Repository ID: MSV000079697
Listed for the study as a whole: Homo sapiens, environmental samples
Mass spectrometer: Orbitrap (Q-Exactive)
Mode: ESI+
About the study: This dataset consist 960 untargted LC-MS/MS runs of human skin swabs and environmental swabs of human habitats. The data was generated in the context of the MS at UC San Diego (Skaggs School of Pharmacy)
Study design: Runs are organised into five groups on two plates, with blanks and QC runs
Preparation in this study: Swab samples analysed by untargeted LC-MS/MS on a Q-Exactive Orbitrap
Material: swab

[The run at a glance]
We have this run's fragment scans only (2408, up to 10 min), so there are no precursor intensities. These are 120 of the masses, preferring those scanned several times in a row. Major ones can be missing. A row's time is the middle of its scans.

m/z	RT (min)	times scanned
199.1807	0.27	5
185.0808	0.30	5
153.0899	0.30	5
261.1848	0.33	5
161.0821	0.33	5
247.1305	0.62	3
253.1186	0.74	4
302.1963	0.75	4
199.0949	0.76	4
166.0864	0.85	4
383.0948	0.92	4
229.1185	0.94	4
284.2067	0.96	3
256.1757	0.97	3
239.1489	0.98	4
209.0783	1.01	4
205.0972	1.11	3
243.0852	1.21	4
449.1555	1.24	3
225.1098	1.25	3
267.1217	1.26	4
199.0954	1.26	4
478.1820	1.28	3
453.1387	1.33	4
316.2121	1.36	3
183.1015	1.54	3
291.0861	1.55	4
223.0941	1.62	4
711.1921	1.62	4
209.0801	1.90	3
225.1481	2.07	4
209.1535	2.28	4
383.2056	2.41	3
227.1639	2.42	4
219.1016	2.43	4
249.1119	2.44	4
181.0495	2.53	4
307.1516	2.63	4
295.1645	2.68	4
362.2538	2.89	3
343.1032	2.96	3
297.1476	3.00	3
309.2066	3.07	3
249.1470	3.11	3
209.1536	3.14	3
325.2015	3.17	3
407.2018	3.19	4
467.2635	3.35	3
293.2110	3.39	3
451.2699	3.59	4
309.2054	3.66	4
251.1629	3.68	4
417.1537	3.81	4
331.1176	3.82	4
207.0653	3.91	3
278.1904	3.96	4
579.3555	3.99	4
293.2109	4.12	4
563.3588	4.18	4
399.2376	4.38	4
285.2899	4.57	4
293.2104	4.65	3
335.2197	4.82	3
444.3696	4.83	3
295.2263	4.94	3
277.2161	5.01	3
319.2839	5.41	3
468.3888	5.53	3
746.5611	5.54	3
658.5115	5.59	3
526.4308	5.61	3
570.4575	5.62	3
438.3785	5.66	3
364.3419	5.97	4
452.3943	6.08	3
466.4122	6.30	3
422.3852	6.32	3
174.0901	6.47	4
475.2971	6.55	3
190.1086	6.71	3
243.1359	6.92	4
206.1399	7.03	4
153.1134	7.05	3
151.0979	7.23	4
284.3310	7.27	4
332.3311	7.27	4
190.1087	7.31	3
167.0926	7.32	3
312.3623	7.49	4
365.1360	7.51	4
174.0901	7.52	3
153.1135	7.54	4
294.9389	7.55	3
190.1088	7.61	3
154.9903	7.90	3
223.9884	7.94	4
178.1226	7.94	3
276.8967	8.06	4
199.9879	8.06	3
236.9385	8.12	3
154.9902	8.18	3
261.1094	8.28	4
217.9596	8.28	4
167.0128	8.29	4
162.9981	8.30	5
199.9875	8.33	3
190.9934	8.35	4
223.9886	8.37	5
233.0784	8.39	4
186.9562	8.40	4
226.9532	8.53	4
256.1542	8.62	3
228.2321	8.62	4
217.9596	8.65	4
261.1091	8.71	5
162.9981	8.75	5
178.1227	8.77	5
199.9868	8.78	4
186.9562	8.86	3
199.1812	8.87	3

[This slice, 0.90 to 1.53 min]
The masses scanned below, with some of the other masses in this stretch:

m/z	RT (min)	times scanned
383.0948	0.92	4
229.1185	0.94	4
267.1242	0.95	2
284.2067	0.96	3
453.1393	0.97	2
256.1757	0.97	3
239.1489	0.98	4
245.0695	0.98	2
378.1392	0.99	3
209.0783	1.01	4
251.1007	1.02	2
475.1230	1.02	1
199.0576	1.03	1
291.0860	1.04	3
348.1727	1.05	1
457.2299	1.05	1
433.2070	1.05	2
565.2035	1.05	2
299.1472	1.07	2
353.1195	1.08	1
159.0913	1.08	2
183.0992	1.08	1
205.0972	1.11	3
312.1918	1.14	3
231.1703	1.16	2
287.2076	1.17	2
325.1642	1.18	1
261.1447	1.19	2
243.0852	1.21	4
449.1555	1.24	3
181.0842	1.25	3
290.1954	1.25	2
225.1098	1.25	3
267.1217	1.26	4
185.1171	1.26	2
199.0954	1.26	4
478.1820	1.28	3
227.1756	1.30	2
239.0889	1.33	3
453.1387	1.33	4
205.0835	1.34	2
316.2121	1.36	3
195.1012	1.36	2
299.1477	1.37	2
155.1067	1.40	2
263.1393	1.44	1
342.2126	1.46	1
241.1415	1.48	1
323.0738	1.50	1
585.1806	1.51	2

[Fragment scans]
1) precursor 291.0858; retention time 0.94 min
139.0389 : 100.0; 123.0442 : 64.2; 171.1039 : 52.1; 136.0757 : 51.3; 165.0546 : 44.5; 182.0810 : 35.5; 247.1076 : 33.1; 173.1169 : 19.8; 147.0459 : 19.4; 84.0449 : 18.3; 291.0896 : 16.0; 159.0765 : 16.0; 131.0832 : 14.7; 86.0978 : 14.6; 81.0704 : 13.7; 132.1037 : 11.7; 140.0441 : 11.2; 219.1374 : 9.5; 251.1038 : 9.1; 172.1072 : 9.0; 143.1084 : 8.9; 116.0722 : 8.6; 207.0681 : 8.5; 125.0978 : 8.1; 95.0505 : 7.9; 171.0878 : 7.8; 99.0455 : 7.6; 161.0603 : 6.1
Low-mass fragments fit 171.0878 C6H11N4O2+, 159.0765 C6H11N2O3+, 123.0442 C7H7O2+, 84.0449 C4H6NO+, 81.0704 C6H9+. Commonly read as 84.0449 (glutamate or glutamine fragment), though other structures fit.

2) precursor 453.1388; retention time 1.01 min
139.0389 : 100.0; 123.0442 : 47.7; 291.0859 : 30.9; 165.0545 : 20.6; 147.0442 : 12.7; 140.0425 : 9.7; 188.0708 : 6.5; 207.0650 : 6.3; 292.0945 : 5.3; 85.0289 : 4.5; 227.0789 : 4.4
Tentatively Catechin 7-O-glucopyranoside, OCC1OC(Oc2cc(O)c3c(c2)OC(c2ccc(O)c(O)c2)C(O)C3)C(O)C(O)C1O or a related isomer (C21H24O11, [M+H]+). (p = 0.50). Class: Flavonoids.
Annotated peaks: m/z 291.0859 C15H15O6+; m/z 207.0650 C11H11O4+; m/z 165.0545 C9H9O3+; m/z 147.0442 C9H7O2+; m/z 139.0389 C7H7O3+; m/z 123.0442 C7H7O2+; m/z 85.0289 C4H5O2+

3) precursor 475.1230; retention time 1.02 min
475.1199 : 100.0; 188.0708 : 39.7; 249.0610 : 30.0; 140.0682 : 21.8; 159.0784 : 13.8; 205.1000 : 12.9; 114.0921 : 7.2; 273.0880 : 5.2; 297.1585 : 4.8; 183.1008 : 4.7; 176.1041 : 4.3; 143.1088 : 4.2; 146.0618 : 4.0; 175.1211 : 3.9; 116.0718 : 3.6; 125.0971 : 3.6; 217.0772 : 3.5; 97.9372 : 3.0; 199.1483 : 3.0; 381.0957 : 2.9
Comes out with scan 2, and together they fit one molecule, C21H24O11, as [M+H]+ there and [M+Na]+ here. That would make the ion C21H24NaO11+.

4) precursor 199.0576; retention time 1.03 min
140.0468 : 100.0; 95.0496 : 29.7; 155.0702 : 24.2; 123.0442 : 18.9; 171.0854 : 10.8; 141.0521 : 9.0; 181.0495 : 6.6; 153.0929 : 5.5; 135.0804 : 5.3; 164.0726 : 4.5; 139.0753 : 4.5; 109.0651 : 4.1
Best ion formula, uncertain: C7H12NaO5+. This spectrum alone may not be enough to confirm it. (p = 0.72).
Annotated peaks: m/z 140.0468 C7H8O3+•; m/z 123.0442 C7H7O2+; m/z 95.0496 C6H7O+

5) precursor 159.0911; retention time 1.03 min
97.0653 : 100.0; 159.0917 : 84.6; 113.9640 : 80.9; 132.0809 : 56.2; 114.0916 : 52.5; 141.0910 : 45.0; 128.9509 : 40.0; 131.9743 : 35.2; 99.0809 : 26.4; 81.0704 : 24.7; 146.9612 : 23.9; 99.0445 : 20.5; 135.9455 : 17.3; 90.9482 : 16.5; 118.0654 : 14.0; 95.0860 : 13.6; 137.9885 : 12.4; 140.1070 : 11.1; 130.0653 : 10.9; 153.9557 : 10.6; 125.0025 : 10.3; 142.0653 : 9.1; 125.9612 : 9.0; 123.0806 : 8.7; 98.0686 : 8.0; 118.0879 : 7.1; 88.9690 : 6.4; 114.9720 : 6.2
Best ion formula, uncertain: C10H11N2+. A better scan would help confirm this. Much of the strong signal is not assigned to this ion.

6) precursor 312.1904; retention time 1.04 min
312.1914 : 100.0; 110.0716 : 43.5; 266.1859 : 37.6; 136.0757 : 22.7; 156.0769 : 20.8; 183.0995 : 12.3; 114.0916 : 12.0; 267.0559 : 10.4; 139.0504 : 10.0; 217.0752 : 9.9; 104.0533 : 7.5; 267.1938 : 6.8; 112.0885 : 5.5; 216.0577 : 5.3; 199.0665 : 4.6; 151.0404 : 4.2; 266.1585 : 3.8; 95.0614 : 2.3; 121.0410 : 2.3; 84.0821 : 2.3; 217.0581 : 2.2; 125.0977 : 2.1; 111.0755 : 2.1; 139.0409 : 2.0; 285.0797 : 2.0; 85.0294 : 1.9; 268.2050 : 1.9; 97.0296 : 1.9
Ion C15H26N3O4+, likely [M+H]+ of C15H25N3O4; structure open. (p = 0.77). Class: Carboxylic acids and derivatives.
Annotated peaks: m/z 312.1914 C15H26N3O4+ precursor; m/z 267.1938 C14H25N3O2+•; m/z 266.1859 C14H24N3O2+ (loss of CH2O2); m/z 183.0995 C8H13N3O2+•; m/z 156.0769 C6H10N3O2+; m/z 139.0504 C6H7N2O2+; m/z 136.0757 C8H10NO+; m/z 114.0916 C6H12NO+; m/z 110.0716 C5H8N3+; m/z 95.0614 C5H7N2+; m/z 85.0294 C4H5O2+

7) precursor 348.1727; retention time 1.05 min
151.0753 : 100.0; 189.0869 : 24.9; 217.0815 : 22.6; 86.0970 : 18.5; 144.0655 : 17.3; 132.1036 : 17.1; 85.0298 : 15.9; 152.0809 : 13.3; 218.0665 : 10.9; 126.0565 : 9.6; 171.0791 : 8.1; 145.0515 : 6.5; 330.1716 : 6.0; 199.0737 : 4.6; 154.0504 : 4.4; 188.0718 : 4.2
Low-mass fragments fit 144.0655 C6H10NO3+, 86.0970 C5H12N+. Commonly read as 86.0970 (leucine or isoleucine immonium), though other structures fit.

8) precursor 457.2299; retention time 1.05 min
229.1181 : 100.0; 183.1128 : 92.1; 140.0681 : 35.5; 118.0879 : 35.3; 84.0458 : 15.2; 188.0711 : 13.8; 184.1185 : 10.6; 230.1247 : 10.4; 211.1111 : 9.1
Tentatively Pyroglutamylvaline, CC(C)C(NC(=O)C1CCC(=O)N1)C(=O)O or a related isomer (C10H16N2O4, [2M+H]+). (p = 0.51). Class: Carboxylic acids and derivatives. Another ion of the same compound would help confirm this.
Annotated peaks: m/z 229.1181 C10H17N2O4+; m/z 211.1111 C15H15O+; m/z 188.0711 C11H10NO2+; m/z 183.1128 C9H15N2O2+

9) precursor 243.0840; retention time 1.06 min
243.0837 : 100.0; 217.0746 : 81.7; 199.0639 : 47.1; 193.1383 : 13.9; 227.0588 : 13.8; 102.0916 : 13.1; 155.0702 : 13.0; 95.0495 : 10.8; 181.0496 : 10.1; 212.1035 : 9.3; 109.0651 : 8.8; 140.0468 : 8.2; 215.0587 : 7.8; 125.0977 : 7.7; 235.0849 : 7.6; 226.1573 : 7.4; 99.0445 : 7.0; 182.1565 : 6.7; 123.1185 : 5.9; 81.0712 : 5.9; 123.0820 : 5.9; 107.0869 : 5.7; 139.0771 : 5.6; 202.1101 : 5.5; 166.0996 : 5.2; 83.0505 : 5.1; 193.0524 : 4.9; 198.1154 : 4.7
Composition C9H16NaO6+; not identified further. Another ion of the same compound would help confirm this. Much of the strong signal is not assigned to this ion.

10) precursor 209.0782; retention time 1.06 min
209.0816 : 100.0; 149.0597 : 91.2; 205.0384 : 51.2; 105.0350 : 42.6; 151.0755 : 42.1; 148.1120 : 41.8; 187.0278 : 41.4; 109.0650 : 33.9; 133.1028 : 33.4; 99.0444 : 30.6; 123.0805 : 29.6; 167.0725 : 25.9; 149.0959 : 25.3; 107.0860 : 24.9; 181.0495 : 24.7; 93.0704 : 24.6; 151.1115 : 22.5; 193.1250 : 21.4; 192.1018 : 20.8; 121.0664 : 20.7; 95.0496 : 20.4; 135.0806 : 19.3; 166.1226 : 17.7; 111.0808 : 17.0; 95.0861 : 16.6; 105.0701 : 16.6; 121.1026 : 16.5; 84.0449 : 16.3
Low-mass fragments fit 111.0808 C7H11O+, 109.0650 C7H9O+, 107.0860 C8H11+, 99.0444 C5H7O2+, 95.0861 C7H11+, 95.0496 C6H7O+, 93.0704 C7H9+.

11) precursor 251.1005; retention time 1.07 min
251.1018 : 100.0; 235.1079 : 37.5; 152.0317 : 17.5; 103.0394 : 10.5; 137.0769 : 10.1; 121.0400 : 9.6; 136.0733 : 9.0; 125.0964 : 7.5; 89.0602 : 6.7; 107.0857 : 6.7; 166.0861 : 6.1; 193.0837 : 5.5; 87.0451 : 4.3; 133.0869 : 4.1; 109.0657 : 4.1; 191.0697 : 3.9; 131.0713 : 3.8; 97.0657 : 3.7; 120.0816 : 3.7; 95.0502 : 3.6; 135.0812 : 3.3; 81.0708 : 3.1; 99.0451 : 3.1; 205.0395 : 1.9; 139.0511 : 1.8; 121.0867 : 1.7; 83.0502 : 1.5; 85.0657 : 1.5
Comes out with scan 8, and together they fit one molecule, C10H16N2O4, as [2M+H]+ there and [M+Na]+ here. The ion is then C10H16N2NaO4+.
Annotated peaks: m/z 251.1018 C10H16N2NaO4+ precursor; m/z 193.0837 C9H14NaO3+ (loss of CH2N2O); m/z 166.0861 C9H12NO2+ (loss of CH4NNaO2); m/z 152.0317 C5H7NNaO3+ (loss of C5H9NO); m/z 136.0733 C6H11NNaO+; m/z 135.0812 C9H11O+; m/z 133.0869 C6H13O3+; m/z 131.0713 C6H11O3+; m/z 125.0964 C8H13O+; m/z 121.0400 C6H5N2O+; m/z 120.0816 C8H10N+; m/z 109.0657 C7H9O+; m/z 107.0857 C8H11+; m/z 103.0394 C4H7O3+; m/z 99.0451 C5H7O2+; m/z 97.0657 C6H9O+; m/z 95.0502 C6H7O+; m/z 89.0602 C4H9O2+; m/z 87.0451 C4H7O2+; m/z 85.0657 C5H9O+; m/z 83.0502 C5H7O+; m/z 81.0708 C6H9+
Possible structures for C10H16N2O4 [M+Na]+ (probability): 3-(3,6-dioxo-5-propan-2-ylpiperazin-2-yl)propanoic acid, CC(C)C1NC(=O)C(CCC(=O)O)NC1=O (23%); not listed (77%)

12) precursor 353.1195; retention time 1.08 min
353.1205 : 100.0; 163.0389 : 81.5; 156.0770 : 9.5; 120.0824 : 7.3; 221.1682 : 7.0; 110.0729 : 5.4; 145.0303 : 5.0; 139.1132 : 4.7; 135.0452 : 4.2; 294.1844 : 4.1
Best ion formula, uncertain: C15H22NaO8+. A better scan would help confirm this. (p = 0.68).
Annotated peaks: m/z 353.1205 C15H22NaO8+ precursor; m/z 163.0389 C9H7O3+; m/z 135.0452 C8H7O2+

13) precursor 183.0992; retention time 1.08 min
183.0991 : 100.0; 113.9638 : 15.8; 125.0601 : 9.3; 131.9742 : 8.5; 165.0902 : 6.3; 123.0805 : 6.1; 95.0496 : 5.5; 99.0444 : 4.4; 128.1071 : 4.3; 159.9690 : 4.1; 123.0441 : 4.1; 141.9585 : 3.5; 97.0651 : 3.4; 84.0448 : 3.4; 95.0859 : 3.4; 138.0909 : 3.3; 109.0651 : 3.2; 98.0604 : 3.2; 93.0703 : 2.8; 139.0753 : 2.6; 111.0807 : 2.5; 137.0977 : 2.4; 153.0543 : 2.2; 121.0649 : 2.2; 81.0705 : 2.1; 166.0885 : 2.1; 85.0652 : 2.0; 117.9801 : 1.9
Composition C6H11N6O+; not identified further.

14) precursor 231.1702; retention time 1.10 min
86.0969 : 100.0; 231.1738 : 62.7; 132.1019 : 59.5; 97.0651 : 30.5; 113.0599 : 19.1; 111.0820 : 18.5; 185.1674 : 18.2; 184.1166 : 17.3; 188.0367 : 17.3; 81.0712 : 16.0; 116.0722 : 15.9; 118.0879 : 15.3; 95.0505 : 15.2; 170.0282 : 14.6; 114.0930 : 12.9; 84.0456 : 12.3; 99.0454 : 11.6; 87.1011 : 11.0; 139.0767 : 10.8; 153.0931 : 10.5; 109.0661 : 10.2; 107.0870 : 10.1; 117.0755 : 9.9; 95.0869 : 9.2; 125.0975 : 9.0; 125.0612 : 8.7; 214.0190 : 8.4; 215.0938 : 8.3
Ion C11H23N2O3+, likely [M+H]+ of C11H22N2O3; structure open.

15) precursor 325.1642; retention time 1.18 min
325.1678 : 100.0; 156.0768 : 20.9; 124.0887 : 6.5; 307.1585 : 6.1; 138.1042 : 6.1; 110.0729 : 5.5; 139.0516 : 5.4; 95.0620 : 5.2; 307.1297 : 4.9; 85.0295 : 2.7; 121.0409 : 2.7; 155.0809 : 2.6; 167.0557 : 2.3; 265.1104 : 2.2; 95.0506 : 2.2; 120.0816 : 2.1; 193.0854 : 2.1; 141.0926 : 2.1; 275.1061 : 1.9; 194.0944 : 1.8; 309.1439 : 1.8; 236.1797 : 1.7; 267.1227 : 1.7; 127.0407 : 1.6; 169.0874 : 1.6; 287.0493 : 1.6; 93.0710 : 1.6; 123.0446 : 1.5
Low-mass fragments fit 156.0768 C6H10N3O2+, 123.0446 C7H7O2+, 120.0816 C8H10N+.

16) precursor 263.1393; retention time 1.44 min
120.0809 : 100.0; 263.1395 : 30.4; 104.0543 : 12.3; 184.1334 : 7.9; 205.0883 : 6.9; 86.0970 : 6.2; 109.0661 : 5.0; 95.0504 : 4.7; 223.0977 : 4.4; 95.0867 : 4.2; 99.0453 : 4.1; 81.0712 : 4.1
Best ion formula, uncertain: C14H19N2O3+. (p = 0.61). Class: Carboxylic acids and derivatives.
Annotated peaks: m/z 263.1395 C14H19N2O3+ precursor; m/z 120.0809 C8H10N+; m/z 86.0970 C5H12N+

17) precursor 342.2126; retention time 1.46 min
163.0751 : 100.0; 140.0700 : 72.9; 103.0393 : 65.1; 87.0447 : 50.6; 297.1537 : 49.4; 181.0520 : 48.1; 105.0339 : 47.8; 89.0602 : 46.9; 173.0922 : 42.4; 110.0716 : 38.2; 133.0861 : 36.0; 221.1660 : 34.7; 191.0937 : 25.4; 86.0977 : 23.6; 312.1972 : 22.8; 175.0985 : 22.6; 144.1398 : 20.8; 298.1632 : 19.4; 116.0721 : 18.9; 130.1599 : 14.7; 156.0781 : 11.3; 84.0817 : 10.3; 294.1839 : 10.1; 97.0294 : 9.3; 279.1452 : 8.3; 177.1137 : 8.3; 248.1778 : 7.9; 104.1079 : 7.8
Composition C14H32NO8+; not identified further. A better scan would help confirm this. (p = 0.95).
Annotated peaks: m/z 297.1537 C12H25O8+ (loss of C2H7N); m/z 279.1452 C12H23O7+; m/z 175.0985 C11H13NO+•; m/z 163.0751 C10H11O2+; m/z 133.0861 C6H13O3+; m/z 105.0339 C7H5O+; m/z 103.0393 C4H7O3+; m/z 97.0294 C5H5O2+; m/z 89.0602 C4H9O2+; m/z 87.0447 C4H7O2+

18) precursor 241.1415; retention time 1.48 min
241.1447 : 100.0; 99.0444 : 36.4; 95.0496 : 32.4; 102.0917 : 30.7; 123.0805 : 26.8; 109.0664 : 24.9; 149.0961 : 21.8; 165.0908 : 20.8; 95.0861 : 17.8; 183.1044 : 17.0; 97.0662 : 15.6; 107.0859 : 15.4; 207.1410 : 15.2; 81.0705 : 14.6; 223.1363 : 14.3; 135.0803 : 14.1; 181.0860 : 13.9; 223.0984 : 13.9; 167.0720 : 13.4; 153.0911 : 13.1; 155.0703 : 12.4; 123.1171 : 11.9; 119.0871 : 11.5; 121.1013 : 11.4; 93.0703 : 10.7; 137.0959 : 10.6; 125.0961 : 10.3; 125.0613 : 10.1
Low-mass fragments fit 125.0961 C8H13O+, 102.0917 C5H12NO+.

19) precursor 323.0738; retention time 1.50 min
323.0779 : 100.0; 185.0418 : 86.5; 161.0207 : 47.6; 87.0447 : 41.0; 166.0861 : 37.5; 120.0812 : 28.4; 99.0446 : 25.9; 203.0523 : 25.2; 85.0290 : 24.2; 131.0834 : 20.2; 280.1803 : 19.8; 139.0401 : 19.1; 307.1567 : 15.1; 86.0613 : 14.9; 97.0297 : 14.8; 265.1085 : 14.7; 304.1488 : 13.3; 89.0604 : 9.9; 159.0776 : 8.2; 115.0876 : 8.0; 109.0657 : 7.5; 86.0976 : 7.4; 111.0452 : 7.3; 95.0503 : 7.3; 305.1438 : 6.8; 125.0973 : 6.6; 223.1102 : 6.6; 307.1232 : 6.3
Losses from the precursor: C6H10O5 to 161.0207. Low-mass fragments fit 120.0812 C8H10N+, 99.0446 C5H7O2+, 89.0604 C4H9O2+, 87.0447 C4H7O2+, 85.0290 C4H5O2+. Commonly read as 120.0812 (phenylalanine immonium), though other structures fit.

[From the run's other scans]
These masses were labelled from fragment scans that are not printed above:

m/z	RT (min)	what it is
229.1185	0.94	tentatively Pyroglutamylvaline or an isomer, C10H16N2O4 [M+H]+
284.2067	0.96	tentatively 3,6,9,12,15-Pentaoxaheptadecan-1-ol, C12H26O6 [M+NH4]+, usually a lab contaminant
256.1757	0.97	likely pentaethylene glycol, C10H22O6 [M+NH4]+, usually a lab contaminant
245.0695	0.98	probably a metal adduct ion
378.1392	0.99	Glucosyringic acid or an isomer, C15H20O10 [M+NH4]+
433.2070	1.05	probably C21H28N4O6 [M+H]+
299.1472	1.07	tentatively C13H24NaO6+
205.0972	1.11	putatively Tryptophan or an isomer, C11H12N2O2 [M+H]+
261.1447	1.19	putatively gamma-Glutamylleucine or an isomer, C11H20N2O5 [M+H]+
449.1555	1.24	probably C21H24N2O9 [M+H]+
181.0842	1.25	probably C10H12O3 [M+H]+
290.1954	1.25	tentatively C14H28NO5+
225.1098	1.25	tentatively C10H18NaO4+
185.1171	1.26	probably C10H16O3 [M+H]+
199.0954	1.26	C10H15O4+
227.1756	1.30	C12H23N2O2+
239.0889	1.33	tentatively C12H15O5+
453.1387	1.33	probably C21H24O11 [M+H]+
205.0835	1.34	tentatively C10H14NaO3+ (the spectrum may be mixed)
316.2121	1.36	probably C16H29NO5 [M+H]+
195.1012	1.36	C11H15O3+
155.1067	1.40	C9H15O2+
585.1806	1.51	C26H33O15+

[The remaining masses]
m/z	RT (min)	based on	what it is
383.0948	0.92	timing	probably [M+Na]+ of the molecule that gives 378.1392 (Glucosyringic acid or an isomer)
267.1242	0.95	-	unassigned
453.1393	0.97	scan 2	tentatively Catechin 7-O-glucopyranoside or an isomer, C21H24O11 [M+H]+
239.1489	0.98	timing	probably [M+H]+ of the molecule that gives 256.1757 (likely pentaethylene glycol), usually a lab contaminant
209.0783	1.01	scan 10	unassigned
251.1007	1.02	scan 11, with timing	probably [M+Na]+ of the molecule that gives 457.2299 (tentatively Pyroglutamylvaline or an isomer)
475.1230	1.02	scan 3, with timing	probably [M+Na]+ of the molecule that gives 453.1393 (tentatively Catechin 7-O-glucopyranoside or an isomer)
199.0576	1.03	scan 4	tentatively C7H12NaO5+
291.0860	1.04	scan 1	unassigned
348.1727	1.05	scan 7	unassigned
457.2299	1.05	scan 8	tentatively Pyroglutamylvaline or an isomer, C10H16N2O4 [2M+H]+
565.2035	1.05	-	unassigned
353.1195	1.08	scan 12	tentatively C15H22NaO8+
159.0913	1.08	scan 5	tentatively C10H11N2+ (the spectrum may be mixed)
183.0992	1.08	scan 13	probably C6H11N6O+
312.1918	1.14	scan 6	probably C15H25N3O4 [M+H]+
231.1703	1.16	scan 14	probably C11H22N2O3 [M+H]+
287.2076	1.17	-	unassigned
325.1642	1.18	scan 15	unassigned
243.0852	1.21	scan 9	probably C9H16NaO6+ (the spectrum may be mixed)
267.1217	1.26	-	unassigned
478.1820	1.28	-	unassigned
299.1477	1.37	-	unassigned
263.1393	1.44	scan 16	tentatively C14H19N2O3+
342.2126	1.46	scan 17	probably C14H32NO8+
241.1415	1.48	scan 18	unassigned
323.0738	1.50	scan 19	unassigned

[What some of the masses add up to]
- At 0.97 min, 2 masses probably come from one molecule, tentatively Catechin 7-O-glucopyranoside or an isomer (C21H24O11): 453.1393 [M+H]+ and 475.1230 [M+Na]+.
- At 0.97 min, 2 masses probably come from one molecule, likely pentaethylene glycol (C10H22O6), usually a lab contaminant: 256.1757 [M+NH4]+ and 239.1489 [M+H]+.
- At 0.99 min, 2 masses probably come from one molecule, Glucosyringic acid or an isomer (C15H20O10): 378.1392 [M+NH4]+ and 383.0948 [M+Na]+.
- At 1.05 min, 2 masses probably come from one molecule, tentatively Pyroglutamylvaline or an isomer (C10H16N2O4): 457.2299 [2M+H]+ and 251.1007 [M+Na]+.